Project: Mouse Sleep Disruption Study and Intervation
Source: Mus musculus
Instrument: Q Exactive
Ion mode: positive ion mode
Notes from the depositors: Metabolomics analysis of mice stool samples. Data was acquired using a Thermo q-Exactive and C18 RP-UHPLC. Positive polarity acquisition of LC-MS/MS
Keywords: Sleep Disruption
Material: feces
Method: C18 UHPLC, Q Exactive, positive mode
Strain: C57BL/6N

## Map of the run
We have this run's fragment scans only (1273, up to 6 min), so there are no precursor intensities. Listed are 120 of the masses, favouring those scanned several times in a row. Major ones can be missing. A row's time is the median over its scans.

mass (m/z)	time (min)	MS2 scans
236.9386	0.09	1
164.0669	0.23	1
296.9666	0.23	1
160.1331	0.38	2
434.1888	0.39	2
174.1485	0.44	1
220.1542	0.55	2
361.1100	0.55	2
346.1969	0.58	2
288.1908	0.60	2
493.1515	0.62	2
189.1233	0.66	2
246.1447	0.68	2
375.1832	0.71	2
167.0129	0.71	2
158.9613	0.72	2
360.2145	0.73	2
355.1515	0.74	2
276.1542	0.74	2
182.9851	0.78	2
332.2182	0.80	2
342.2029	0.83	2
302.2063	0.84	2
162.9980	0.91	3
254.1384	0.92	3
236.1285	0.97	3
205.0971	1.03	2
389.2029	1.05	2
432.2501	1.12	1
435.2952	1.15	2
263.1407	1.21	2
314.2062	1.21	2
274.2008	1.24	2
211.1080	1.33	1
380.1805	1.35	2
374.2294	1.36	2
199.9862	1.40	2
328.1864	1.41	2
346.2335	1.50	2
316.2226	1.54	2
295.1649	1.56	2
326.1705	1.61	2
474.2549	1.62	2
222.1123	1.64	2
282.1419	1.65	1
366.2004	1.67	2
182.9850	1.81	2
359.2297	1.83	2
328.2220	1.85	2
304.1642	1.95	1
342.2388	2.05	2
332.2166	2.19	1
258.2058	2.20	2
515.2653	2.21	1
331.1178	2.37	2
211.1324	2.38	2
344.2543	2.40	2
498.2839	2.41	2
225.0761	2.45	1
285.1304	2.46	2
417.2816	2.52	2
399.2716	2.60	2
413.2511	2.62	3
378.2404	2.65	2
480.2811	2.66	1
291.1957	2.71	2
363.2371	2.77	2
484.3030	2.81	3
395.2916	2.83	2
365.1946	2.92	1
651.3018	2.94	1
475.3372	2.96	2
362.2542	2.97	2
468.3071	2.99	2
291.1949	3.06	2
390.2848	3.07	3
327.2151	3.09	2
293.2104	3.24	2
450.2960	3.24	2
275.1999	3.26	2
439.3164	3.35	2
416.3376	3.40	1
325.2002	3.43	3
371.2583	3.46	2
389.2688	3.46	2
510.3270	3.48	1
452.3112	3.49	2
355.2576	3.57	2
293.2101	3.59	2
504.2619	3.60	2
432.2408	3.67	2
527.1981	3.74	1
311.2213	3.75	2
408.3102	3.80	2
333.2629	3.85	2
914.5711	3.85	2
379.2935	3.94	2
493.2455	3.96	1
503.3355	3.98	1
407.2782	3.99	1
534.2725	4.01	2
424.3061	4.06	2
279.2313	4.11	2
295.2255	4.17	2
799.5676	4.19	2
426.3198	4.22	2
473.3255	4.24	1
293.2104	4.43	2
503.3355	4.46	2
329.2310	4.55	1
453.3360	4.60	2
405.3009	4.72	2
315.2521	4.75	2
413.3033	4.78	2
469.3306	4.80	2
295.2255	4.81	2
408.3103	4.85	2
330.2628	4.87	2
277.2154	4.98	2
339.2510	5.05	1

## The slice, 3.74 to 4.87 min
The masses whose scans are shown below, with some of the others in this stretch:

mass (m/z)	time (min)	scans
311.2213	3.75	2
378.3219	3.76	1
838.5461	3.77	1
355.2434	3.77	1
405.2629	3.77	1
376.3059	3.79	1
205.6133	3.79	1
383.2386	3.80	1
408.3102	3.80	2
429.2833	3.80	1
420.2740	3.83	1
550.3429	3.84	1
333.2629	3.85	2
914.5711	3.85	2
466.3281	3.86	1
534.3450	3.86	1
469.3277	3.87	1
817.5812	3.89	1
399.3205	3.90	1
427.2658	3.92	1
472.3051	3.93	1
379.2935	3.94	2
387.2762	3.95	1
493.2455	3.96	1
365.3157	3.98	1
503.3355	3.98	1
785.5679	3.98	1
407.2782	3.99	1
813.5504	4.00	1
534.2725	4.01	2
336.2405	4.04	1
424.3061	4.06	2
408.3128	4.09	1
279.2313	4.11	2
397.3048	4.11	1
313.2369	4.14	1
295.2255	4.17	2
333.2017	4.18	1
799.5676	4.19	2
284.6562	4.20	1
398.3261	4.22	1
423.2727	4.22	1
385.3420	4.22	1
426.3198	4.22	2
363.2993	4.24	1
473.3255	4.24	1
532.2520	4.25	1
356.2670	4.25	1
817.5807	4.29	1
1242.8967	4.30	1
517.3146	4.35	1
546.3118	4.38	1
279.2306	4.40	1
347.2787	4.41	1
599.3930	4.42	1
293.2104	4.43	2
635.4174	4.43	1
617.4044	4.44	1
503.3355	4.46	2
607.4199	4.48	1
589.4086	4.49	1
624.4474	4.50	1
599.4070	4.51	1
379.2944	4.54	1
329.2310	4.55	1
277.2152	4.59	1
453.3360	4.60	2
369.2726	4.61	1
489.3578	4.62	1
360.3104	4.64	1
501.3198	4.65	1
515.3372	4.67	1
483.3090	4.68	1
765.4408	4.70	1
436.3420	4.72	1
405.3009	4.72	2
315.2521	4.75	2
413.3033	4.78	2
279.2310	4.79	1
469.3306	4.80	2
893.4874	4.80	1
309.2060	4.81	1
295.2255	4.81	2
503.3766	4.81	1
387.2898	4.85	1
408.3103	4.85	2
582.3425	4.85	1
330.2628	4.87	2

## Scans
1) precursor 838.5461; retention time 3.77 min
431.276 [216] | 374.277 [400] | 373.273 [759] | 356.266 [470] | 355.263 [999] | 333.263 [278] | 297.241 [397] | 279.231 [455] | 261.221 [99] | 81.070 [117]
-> Fragments with one fitting formula: 81.070 C6H9+.

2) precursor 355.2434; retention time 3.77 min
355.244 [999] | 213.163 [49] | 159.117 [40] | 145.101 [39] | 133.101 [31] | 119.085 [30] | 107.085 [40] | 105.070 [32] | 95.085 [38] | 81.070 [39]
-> Fragments with one fitting formula: 159.117 C12H15+, 145.101 C11H13+, 133.101 C10H13+, 119.085 C9H11+, 107.085 C8H11+, 105.070 C8H9+, 95.085 C7H11+, 81.070 C6H9+. Formula candidates: C27H31+ 0.09.

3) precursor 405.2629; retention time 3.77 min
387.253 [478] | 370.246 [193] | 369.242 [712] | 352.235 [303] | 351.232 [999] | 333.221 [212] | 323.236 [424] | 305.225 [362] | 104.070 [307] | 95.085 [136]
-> C24H37O5+; most likely C24H36O5 as [M+H]+. No structure assigned.
Chance of each structure for C24H36O5 [M+H]+:
- 12alpha-hydroxy-3,7-diketocholanic acid, CC(CCC(=O)O)C1CCC2C3C(=O)CC4CC(=O)CCC4(C)C3CC(O)C12C (15%)
- 3alpha,12alpha-Dihydroxy-6-oxo-5beta-chol-7-en-24-oic Acid, CC(CCC(=O)O)C1CCC2C3=CC(=O)C4CC(O)CCC4(C)C3CC(O)C21C (9%)
- 6,7-diketolithocholic acid, CC(CCC(=O)O)C1CCC2C3C(=O)C(=O)C4CC(O)CCC4(C)C3CCC12C (4%)
- 3alpha-Hydroxy-1,7-dioxo-5beta-cholan-24-oic Acid, CC(CCC(=O)O)C1CCC2C3C(=O)CC4CC(O)CC(=O)C4(C)C3CCC12C (4%)
- 2beta,3beta-Dihydroxy-6-oxo-5alpha-chol-7-en-24-oic acid, CC(CCC(=O)O)C1CCC2C3=CC(=O)C4CC(O)C(O)CC4(C)C3CCC21C (3%)
- other (65%)
Assigned peaks:
- 387.253 C24H35O4+ (loss of H2O)
- 369.242 C24H33O3+ (loss of 2 H2O)
- 351.232 C24H31O2+ (loss of 3 H2O)
- 333.221 C24H29O+
- 323.236 C23H31O+
- 305.225 C23H29+
- 95.085 C7H11+

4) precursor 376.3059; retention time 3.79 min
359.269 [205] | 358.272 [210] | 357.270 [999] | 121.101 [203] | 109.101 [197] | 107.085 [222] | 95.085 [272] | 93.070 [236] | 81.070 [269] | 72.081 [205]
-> Best ion formula, uncertain: C20H42NO5+. This scan alone may not settle the call.
Assigned peaks:
- 109.101 C8H13+
- 107.085 C8H11+
- 95.085 C7H11+
- 93.070 C7H9+
- 81.070 C6H9+

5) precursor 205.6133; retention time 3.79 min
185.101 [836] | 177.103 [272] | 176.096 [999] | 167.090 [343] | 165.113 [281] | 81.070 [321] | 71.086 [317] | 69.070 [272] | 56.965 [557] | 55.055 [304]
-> No confident match or formula.

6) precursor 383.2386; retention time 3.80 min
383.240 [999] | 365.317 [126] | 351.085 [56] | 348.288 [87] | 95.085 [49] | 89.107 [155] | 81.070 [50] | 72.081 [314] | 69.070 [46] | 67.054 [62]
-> Fragments with one fitting formula: 95.085 C7H11+, 89.107 C4H13N2+, 81.070 C6H9+, 72.081 C4H10N+, 69.070 C5H9+, 67.054 C5H7+.

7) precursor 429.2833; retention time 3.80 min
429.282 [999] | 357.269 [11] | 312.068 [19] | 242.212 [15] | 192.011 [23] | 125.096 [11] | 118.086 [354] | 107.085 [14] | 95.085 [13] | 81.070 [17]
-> Best ion formula, uncertain: C21H42NaO7+. This ion alone may not settle the call.

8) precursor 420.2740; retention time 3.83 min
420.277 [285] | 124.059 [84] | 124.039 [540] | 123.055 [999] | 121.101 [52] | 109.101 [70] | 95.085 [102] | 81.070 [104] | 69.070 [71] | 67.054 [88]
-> Ion formula C24H38NO5+; adduct and structure open. This scan alone may not settle the call.

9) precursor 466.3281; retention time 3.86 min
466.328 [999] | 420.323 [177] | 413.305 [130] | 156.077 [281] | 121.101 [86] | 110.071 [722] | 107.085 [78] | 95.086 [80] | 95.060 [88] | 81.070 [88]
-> Best ion formula, uncertain: C25H44N3O5+.
Chance of each structure for C25H43N3O5 [M+H]+:
- O=C(O)CCCCCCCCCCCCCCCCCC(=O)NC(Cc1cnc[nH]1)C(=O)O (in silico) (10%)
- other (90%)
Assigned peaks:
- 466.328 C25H44N3O5+ precursor
- 420.323 C24H42N3O3+ (loss of CH2O2)
- 413.305 C25H39N3O2+•
- 156.077 C6H10N3O2+
- 110.071 C5H8N3+
- 107.085 C8H11+
- 95.086 C7H11+
- 95.060 C5H7N2+
- 81.070 C6H9+

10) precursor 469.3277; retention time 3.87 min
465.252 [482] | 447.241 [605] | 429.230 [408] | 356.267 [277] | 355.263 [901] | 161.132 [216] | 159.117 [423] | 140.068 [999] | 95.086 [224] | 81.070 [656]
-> Best ion formula, uncertain: C30H45O4+. This scan alone may not settle the call.
Assigned peaks:
- 355.263 C24H35O2+
- 161.132 C12H17+
- 159.117 C12H15+
- 95.086 C7H11+
- 81.070 C6H9+

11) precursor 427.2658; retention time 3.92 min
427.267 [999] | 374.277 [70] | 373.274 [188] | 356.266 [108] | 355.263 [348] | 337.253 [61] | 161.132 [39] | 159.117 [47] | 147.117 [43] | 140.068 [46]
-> Best ion formula, uncertain: C21H40NaO7+. This ion alone may not settle the call.

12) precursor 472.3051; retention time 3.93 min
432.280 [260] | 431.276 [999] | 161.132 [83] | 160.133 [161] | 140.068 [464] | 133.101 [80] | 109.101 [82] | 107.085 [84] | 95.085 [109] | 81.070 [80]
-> Fragments with one fitting formula: 161.132 C12H17+, 133.101 C10H13+, 109.101 C8H13+, 107.085 C8H11+, 95.085 C7H11+, 81.070 C6H9+.

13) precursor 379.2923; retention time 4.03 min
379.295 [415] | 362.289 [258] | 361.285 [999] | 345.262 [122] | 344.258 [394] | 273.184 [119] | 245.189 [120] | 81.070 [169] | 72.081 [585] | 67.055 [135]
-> Best ion formula, uncertain: C22H39N2O3+.
Assigned peaks:
- 379.295 C22H39N2O3+ precursor
- 361.285 C22H37N2O2+ (loss of H2O)
- 344.258 C22H34NO2+ (loss of H2O + NH3)
- 245.189 C17H25O+
- 81.070 C6H9+
- 72.081 C4H10N+
- 67.055 C5H7+

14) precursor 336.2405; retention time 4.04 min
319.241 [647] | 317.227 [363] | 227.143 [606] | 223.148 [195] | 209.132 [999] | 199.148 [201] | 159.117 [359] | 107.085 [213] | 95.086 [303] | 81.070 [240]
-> Fragments with one fitting formula: 159.117 C12H15+, 107.085 C8H11+, 95.086 C7H11+, 81.070 C6H9+.

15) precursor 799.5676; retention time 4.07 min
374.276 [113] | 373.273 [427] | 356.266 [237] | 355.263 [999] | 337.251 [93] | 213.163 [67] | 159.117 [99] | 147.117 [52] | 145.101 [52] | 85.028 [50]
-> Best ion formula, uncertain: C48H79O9+. This ion alone may not settle the call.
Assigned peaks:
- 373.273 C24H37O3+
- 355.263 C24H35O2+
- 337.251 C24H33O+
- 213.163 C16H21+
- 159.117 C12H15+
- 147.117 C11H15+
- 145.101 C11H13+
- 85.028 C4H5O2+

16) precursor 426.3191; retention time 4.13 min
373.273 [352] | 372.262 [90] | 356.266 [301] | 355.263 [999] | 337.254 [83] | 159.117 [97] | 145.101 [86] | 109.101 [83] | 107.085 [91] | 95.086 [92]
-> Likely Muricholic acid, CC(CCC(=O)O)C1CCC2C3C(O)C(O)C4CC(O)CCC4(C)C3CCC12C (C24H40O5, [M+NH4]+). Class: Steroids and steroid derivatives.
Chance of each structure for C24H40O5 [M+NH4]+:
- Muricholic acid, CC(CCC(=O)O)C1CCC2C3C(O)C(O)C4CC(O)CCC4(C)C3CCC12C (71%)
- CC(CCC(=O)O)C1CCC2C3C(O)CC4CC(O)CCC4(C)C3C(O)CC12C (5%)
- other (24%)
Assigned peaks:
- 373.273 C24H37O3+ (loss of 2 H2O + NH3)
- 355.263 C24H35O2+
- 337.254 C24H33O+
- 159.117 C12H15+
- 145.101 C11H13+
- 109.101 C8H13+
- 107.085 C8H11+
- 95.086 C7H11+

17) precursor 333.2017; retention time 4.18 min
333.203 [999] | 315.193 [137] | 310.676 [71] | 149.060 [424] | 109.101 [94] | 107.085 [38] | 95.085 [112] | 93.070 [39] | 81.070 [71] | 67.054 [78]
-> C18H30NaO4+; most likely C18H30O4 as [M+Na]+. No structure assigned.
Assigned peaks:
- 333.203 C18H30NaO4+ precursor
- 315.193 C18H28NaO3+ (loss of H2O)
- 149.060 C9H9O2+
- 109.101 C8H13+
- 107.085 C8H11+
- 95.085 C7H11+
- 93.070 C7H9+
- 81.070 C6H9+
- 67.054 C5H7+

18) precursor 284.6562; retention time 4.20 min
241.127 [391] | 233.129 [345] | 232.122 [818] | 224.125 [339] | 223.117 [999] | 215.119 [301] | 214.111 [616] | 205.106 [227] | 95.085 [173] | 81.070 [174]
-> Fragments with one fitting formula: 81.070 C6H9+.

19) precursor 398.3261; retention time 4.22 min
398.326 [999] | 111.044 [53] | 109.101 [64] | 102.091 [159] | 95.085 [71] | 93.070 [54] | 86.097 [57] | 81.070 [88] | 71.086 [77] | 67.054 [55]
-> Ion formula C23H44NO4+; adduct and structure open. This scan alone may not settle the call.
Assigned peaks:
- 398.326 C23H44NO4+ precursor
- 111.044 C6H7O2+
- 109.101 C8H13+
- 102.091 C5H12NO+
- 95.085 C7H11+
- 93.070 C7H9+
- 86.097 C5H12N+
- 81.070 C6H9+
- 71.086 C5H11+
- 67.054 C5H7+

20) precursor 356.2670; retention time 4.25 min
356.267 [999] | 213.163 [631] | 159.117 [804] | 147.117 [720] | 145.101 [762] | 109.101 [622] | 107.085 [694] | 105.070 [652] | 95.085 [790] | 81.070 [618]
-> Fragments with one fitting formula: 159.117 C12H15+, 147.117 C11H15+, 145.101 C11H13+, 109.101 C8H13+, 107.085 C8H11+, 105.070 C8H9+, 95.085 C7H11+, 81.070 C6H9+.

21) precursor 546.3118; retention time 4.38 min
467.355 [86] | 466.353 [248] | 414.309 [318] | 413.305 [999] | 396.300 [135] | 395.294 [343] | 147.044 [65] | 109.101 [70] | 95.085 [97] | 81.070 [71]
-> Precursor loses SO3 to 466.353. Fragments with one fitting formula: 109.101 C8H13+, 95.085 C7H11+, 81.070 C6H9+.

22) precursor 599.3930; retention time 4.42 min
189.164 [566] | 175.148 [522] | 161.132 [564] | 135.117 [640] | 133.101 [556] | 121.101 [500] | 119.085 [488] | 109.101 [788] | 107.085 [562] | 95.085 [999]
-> Tentatively soyasapogenol B 3-O-beta-glucuronide, CC1(C)CC(O)C2(C)CCC3(C)C(=CCC4C5(C)CCC(OC6OC(C(=O)O)C(O)C(O)C6O)C(C)(CO)C5CCC43C)C2C1 or a related isomer (C36H58O9, [M+H-2H2O]+).
Chance of each structure for C36H58O9 [M+H-2H2O]+:
- soyasapogenol B 3-O-beta-glucuronide, CC1(C)CC(O)C2(C)CCC3(C)C(=CCC4C5(C)CCC(OC6OC(C(=O)O)C(O)C(O)C6O)C(C)(CO)C5CCC43C)C2C1 (24%)
- other (76%)
Assigned peaks:
- 189.164 C14H21+
- 175.148 C13H19+
- 161.132 C12H17+
- 135.117 C10H15+
- 133.101 C10H13+
- 119.085 C9H11+
- 109.101 C8H13+
- 107.085 C8H11+
- 95.085 C7H11+

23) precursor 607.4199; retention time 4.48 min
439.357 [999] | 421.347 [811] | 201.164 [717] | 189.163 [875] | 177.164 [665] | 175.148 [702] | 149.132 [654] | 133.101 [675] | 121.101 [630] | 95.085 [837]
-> Fragments with one fitting formula: 149.132 C11H17+, 133.101 C10H13+, 95.085 C7H11+.

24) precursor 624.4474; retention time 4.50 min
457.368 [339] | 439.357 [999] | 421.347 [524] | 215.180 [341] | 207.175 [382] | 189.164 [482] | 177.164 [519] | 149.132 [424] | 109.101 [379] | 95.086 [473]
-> Ion formula C35H62NO8+; adduct and structure open. Class: Prenol lipids.
Assigned peaks:
- 457.368 C30H49O3+
- 215.180 C16H23+
- 207.175 C14H23O+
- 189.164 C14H21+
- 177.164 C13H21+
- 149.132 C11H17+
- 109.101 C8H13+
- 95.086 C7H11+

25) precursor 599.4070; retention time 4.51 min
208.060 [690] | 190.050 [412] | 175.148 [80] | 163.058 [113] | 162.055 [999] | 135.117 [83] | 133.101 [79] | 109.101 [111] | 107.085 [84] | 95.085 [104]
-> Fragments with one fitting formula: 135.117 C10H15+, 133.101 C10H13+, 109.101 C8H13+, 107.085 C8H11+, 95.085 C7H11+.

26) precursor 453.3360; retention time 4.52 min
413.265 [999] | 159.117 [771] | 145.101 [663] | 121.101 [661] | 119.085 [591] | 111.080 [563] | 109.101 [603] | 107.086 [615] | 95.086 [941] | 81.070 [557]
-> Ion formula C30H45O3+; adduct and structure open.
Assigned peaks:
- 159.117 C12H15+
- 145.101 C11H13+
- 119.085 C9H11+
- 111.080 C7H11O+
- 109.101 C8H13+
- 107.086 C8H11+
- 95.086 C7H11+
- 81.070 C6H9+

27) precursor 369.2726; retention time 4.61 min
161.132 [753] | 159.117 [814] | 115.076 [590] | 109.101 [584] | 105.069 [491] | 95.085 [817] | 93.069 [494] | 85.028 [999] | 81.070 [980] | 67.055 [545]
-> The ion is best explained as C20H37N2O4+.
Assigned peaks:
- 161.132 C12H17+
- 159.117 C12H15+
- 115.076 C6H11O2+
- 109.101 C8H13+
- 105.069 C8H9+
- 95.085 C7H11+
- 93.069 C7H9+
- 85.028 C4H5O2+
- 81.070 C6H9+
- 67.055 C5H7+

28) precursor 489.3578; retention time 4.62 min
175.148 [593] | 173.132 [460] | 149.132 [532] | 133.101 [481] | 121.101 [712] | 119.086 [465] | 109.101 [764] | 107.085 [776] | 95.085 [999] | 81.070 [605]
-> Ion formula C30H49O5+; adduct and structure open.
Assigned peaks:
- 175.148 C13H19+
- 173.132 C13H17+
- 149.132 C11H17+
- 133.101 C10H13+
- 119.086 C9H11+
- 109.101 C8H13+
- 107.085 C8H11+
- 95.085 C7H11+
- 81.070 C6H9+

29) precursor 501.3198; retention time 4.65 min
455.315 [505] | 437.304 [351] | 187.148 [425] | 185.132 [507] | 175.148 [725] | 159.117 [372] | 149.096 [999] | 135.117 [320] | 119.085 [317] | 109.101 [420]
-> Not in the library, but it fragments like ilexgeninA (CC1CCC2(C(=O)O)CCC3(C)C(=CCC4C5(C)CCC(O)C(C)(C(=O)O)C5CCC43C)C2C1(C)O) offset by -2.0157 = -H2. 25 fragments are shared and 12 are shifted. So [M+H]+ of C30H44O6. The scaffold is a hypothesis.
Assigned peaks:
- 437.304 C29H41O3+ (loss of CH2O2 + H2O)
- 187.148 C14H19+
- 185.132 C14H17+
- 175.148 C13H19+
- 159.117 C12H15+
- 135.117 C10H15+
- 119.085 C9H11+
- 109.101 C8H13+

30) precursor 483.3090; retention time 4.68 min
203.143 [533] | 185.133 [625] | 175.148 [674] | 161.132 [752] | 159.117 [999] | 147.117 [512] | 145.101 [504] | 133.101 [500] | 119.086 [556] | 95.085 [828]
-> Elutes with scan 29, and the two masses fit one molecule, C30H44O6, as [M+H]+ there and [M+H-H2O]+ here. The ion is then C30H43O5+.
Assigned peaks:
- 203.143 C14H19O+
- 185.133 C14H17+
- 175.148 C13H19+
- 161.132 C12H17+
- 159.117 C12H15+
- 147.117 C11H15+
- 145.101 C11H13+
- 133.101 C10H13+
- 119.086 C9H11+
- 95.085 C7H11+

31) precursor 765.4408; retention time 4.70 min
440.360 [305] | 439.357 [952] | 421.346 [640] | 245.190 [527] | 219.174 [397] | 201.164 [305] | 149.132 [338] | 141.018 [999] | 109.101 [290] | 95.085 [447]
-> Tentatively CC1(C)CC(=O)C2(C)CCC3(C)C(=CCC4C5(C)CCC(OC6OC(C(=O)O)C(O)C(O)C6OC6OCC(O)C(O)C6O)C(C)(CO)C5CCC43C)C2C1 or a related isomer (C41H64O13, [M+H]+).
Assigned peaks:
- 439.357 C30H47O2+
- 421.346 C30H45O+
- 245.190 C17H25O+
- 219.174 C15H23O+
- 201.164 C15H21+
- 149.132 C11H17+
- 141.018 C6H5O4+
- 109.101 C8H13+
- 95.085 C7H11+

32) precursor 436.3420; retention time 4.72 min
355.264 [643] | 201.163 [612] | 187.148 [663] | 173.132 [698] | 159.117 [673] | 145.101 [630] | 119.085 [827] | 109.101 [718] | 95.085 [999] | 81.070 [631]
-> Ion formula C26H46NO4+; adduct and structure open.
Assigned peaks:
- 355.264 C24H35O2+
- 201.163 C15H21+
- 187.148 C14H19+
- 173.132 C13H17+
- 159.117 C12H15+
- 145.101 C11H13+
- 119.085 C9H11+
- 109.101 C8H13+
- 95.085 C7H11+
- 81.070 C6H9+

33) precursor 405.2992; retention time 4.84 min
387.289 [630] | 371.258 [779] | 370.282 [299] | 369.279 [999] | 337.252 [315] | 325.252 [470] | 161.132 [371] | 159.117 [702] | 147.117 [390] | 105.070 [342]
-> C25H41O4+; most likely C25H40O4 as [M+H]+. No structure assigned.
Chance of each structure for C25H40O4 [M+H]+:
- COC(=O)CCC(C)C1CCC2C3C(O)CC4=CC(O)CCC4(C)C3CCC12C (7%)
- COC(=O)CCC(C)C1CCC2C3CCC4CC(O)CCC4(C)C34OC4CC12C (5%)
- other (88%)
Assigned peaks:
- 387.289 C25H39O3+ (loss of H2O)
- 371.258 C24H35O3+
- 369.279 C25H37O2+ (loss of 2 H2O)
- 337.252 C24H33O+
- 325.252 C23H33O+
- 161.132 C12H17+
- 159.117 C12H15+
- 147.117 C11H15+
- 105.070 C8H9+

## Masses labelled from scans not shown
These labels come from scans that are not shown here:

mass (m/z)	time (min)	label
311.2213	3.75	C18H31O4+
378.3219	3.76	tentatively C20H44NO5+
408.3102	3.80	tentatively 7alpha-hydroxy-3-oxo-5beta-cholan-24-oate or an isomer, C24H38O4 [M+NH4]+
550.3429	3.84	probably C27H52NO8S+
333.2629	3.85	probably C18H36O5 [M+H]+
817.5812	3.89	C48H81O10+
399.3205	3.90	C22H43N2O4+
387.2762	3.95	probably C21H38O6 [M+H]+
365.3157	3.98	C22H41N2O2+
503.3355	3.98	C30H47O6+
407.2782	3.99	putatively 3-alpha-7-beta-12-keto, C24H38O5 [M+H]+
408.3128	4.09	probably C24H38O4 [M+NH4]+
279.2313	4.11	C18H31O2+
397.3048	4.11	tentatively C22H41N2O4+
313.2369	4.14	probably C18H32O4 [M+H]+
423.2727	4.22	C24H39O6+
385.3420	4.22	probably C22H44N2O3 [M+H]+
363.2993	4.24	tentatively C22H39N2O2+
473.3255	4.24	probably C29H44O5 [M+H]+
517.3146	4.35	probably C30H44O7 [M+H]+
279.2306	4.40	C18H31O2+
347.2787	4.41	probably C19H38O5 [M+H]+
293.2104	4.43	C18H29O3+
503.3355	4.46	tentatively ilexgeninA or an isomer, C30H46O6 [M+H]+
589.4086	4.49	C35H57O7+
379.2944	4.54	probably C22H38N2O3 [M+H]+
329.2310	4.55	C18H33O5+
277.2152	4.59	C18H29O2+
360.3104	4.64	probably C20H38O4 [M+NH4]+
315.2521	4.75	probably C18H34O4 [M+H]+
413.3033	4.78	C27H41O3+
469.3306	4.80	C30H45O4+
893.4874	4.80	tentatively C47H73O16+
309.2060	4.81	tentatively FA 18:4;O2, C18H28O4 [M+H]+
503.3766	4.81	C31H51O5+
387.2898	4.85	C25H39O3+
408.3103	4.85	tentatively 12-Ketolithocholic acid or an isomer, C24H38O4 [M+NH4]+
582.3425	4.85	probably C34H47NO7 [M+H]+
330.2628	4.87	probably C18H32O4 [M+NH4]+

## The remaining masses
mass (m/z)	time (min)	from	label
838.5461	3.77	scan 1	unlabelled
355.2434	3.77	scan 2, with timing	probably [M+Na]+ of the molecule that gives 333.2629 (C18H36O5)
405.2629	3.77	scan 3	probably C24H36O5 [M+H]+
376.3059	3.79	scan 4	tentatively C20H42NO5+
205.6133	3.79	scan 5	unlabelled
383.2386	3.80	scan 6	unlabelled
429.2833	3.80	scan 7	tentatively C21H42NaO7+
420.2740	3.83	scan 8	probably C24H38NO5+
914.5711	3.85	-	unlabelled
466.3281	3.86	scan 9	tentatively C25H44N3O5+
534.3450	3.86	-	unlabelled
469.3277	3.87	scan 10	tentatively C30H45O4+
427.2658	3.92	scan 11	tentatively C21H40NaO7+
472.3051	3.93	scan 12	unlabelled
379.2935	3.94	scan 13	tentatively C22H39N2O3+
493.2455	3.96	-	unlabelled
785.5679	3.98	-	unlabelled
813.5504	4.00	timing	probably [2M+H]+ of the molecule that gives 407.2782 (putatively 3-alpha-7-beta-12-keto)
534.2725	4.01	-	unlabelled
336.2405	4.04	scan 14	unlabelled
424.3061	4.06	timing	probably [M+NH4]+ of the molecule that gives 407.2782 (putatively 3-alpha-7-beta-12-keto)
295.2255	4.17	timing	probably [M+H-H2O]+ of the molecule that gives 313.2369 (C18H32O4)
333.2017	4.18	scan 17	probably C18H30O4 [M+Na]+
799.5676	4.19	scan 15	tentatively C48H79O9+
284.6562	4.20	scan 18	unlabelled
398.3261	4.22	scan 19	probably C23H44NO4+
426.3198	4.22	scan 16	likely Muricholic acid, C24H40O5 [M+NH4]+
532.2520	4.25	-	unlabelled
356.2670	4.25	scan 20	unlabelled
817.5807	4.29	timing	probably [2M+H]+ of the molecule that gives 426.3198 (likely Muricholic acid)
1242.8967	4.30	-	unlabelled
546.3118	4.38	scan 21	unlabelled
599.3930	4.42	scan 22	tentatively soyasapogenol B 3-O-beta-glucuronide or an isomer, C36H58O9 [M+H-2H2O]+
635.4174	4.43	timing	probably [M+H]+ of the molecule that gives 599.3930 (tentatively soyasapogenol B 3-O-beta-glucuronide or an isomer)
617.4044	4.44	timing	probably [M+H-H2O]+ of the molecule that gives 599.3930 (tentatively soyasapogenol B 3-O-beta-glucuronide or an isomer)
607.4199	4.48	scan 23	unlabelled
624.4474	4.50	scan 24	C35H62NO8+
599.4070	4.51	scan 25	unlabelled
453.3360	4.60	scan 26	C30H45O3+
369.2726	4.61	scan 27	C20H37N2O4+
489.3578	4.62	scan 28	C30H49O5+
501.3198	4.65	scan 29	probably C30H44O6 [M+H]+
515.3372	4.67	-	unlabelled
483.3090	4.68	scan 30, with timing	probably [M+H-H2O]+ of the molecule that gives 501.3198 (C30H44O6)
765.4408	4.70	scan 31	tentatively CC1(C)CC(=O)C2(C)CCC3(C)C(=CCC4C5(C)CCC(OC6OC(C(=O)O)C(O)C(O)C6OC6OCC(O)C(O)C6O)C(C)(CO)C5CCC43C)C2C1 or an isomer, C41H64O13 [M+H]+
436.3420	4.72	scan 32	C26H46NO4+
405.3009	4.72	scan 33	probably C25H40O4 [M+H]+
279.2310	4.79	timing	probably [M+H-2H2O]+ of the molecule that gives 315.2521 (C18H34O4)
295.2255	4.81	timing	probably [M+H-H2O]+ of the molecule that gives 330.2628 (C18H32O4)

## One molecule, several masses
- At 3.85 min, 2 masses probably come from one molecule, C18H36O5: 333.2629 [M+H]+ and 355.2434 [M+Na]+.
- At 3.99 min, 3 masses probably come from one molecule, putatively 3-alpha-7-beta-12-keto (C24H38O5): 407.2782 [M+H]+, 424.3061 [M+NH4]+ and 813.5504 [2M+H]+.
- At 4.14 min, 2 masses probably come from one molecule, C18H32O4: 313.2369 [M+H]+ and 295.2255 [M+H-H2O]+.
- At 4.22 min, 2 masses probably come from one molecule, likely Muricholic acid (C24H40O5): 426.3198 [M+NH4]+ and 817.5807 [2M+H]+.
- At 4.42 min, 3 masses probably come from one molecule, tentatively soyasapogenol B 3-O-beta-glucuronide or an isomer (C36H58O9): 599.3930 [M+H-2H2O]+, 635.4174 [M+H]+ and 617.4044 [M+H-H2O]+.
- At 4.65 min, 2 masses probably come from one molecule, C30H44O6: 501.3198 [M+H]+ and 483.3090 [M+H-H2O]+.
- At 4.75 min, 2 masses probably come from one molecule, C18H34O4: 315.2521 [M+H]+ and 279.2310 [M+H-2H2O]+.
- At 4.87 min, 2 masses probably come from one molecule, C18H32O4: 330.2628 [M+NH4]+ and 295.2255 [M+H-H2O]+.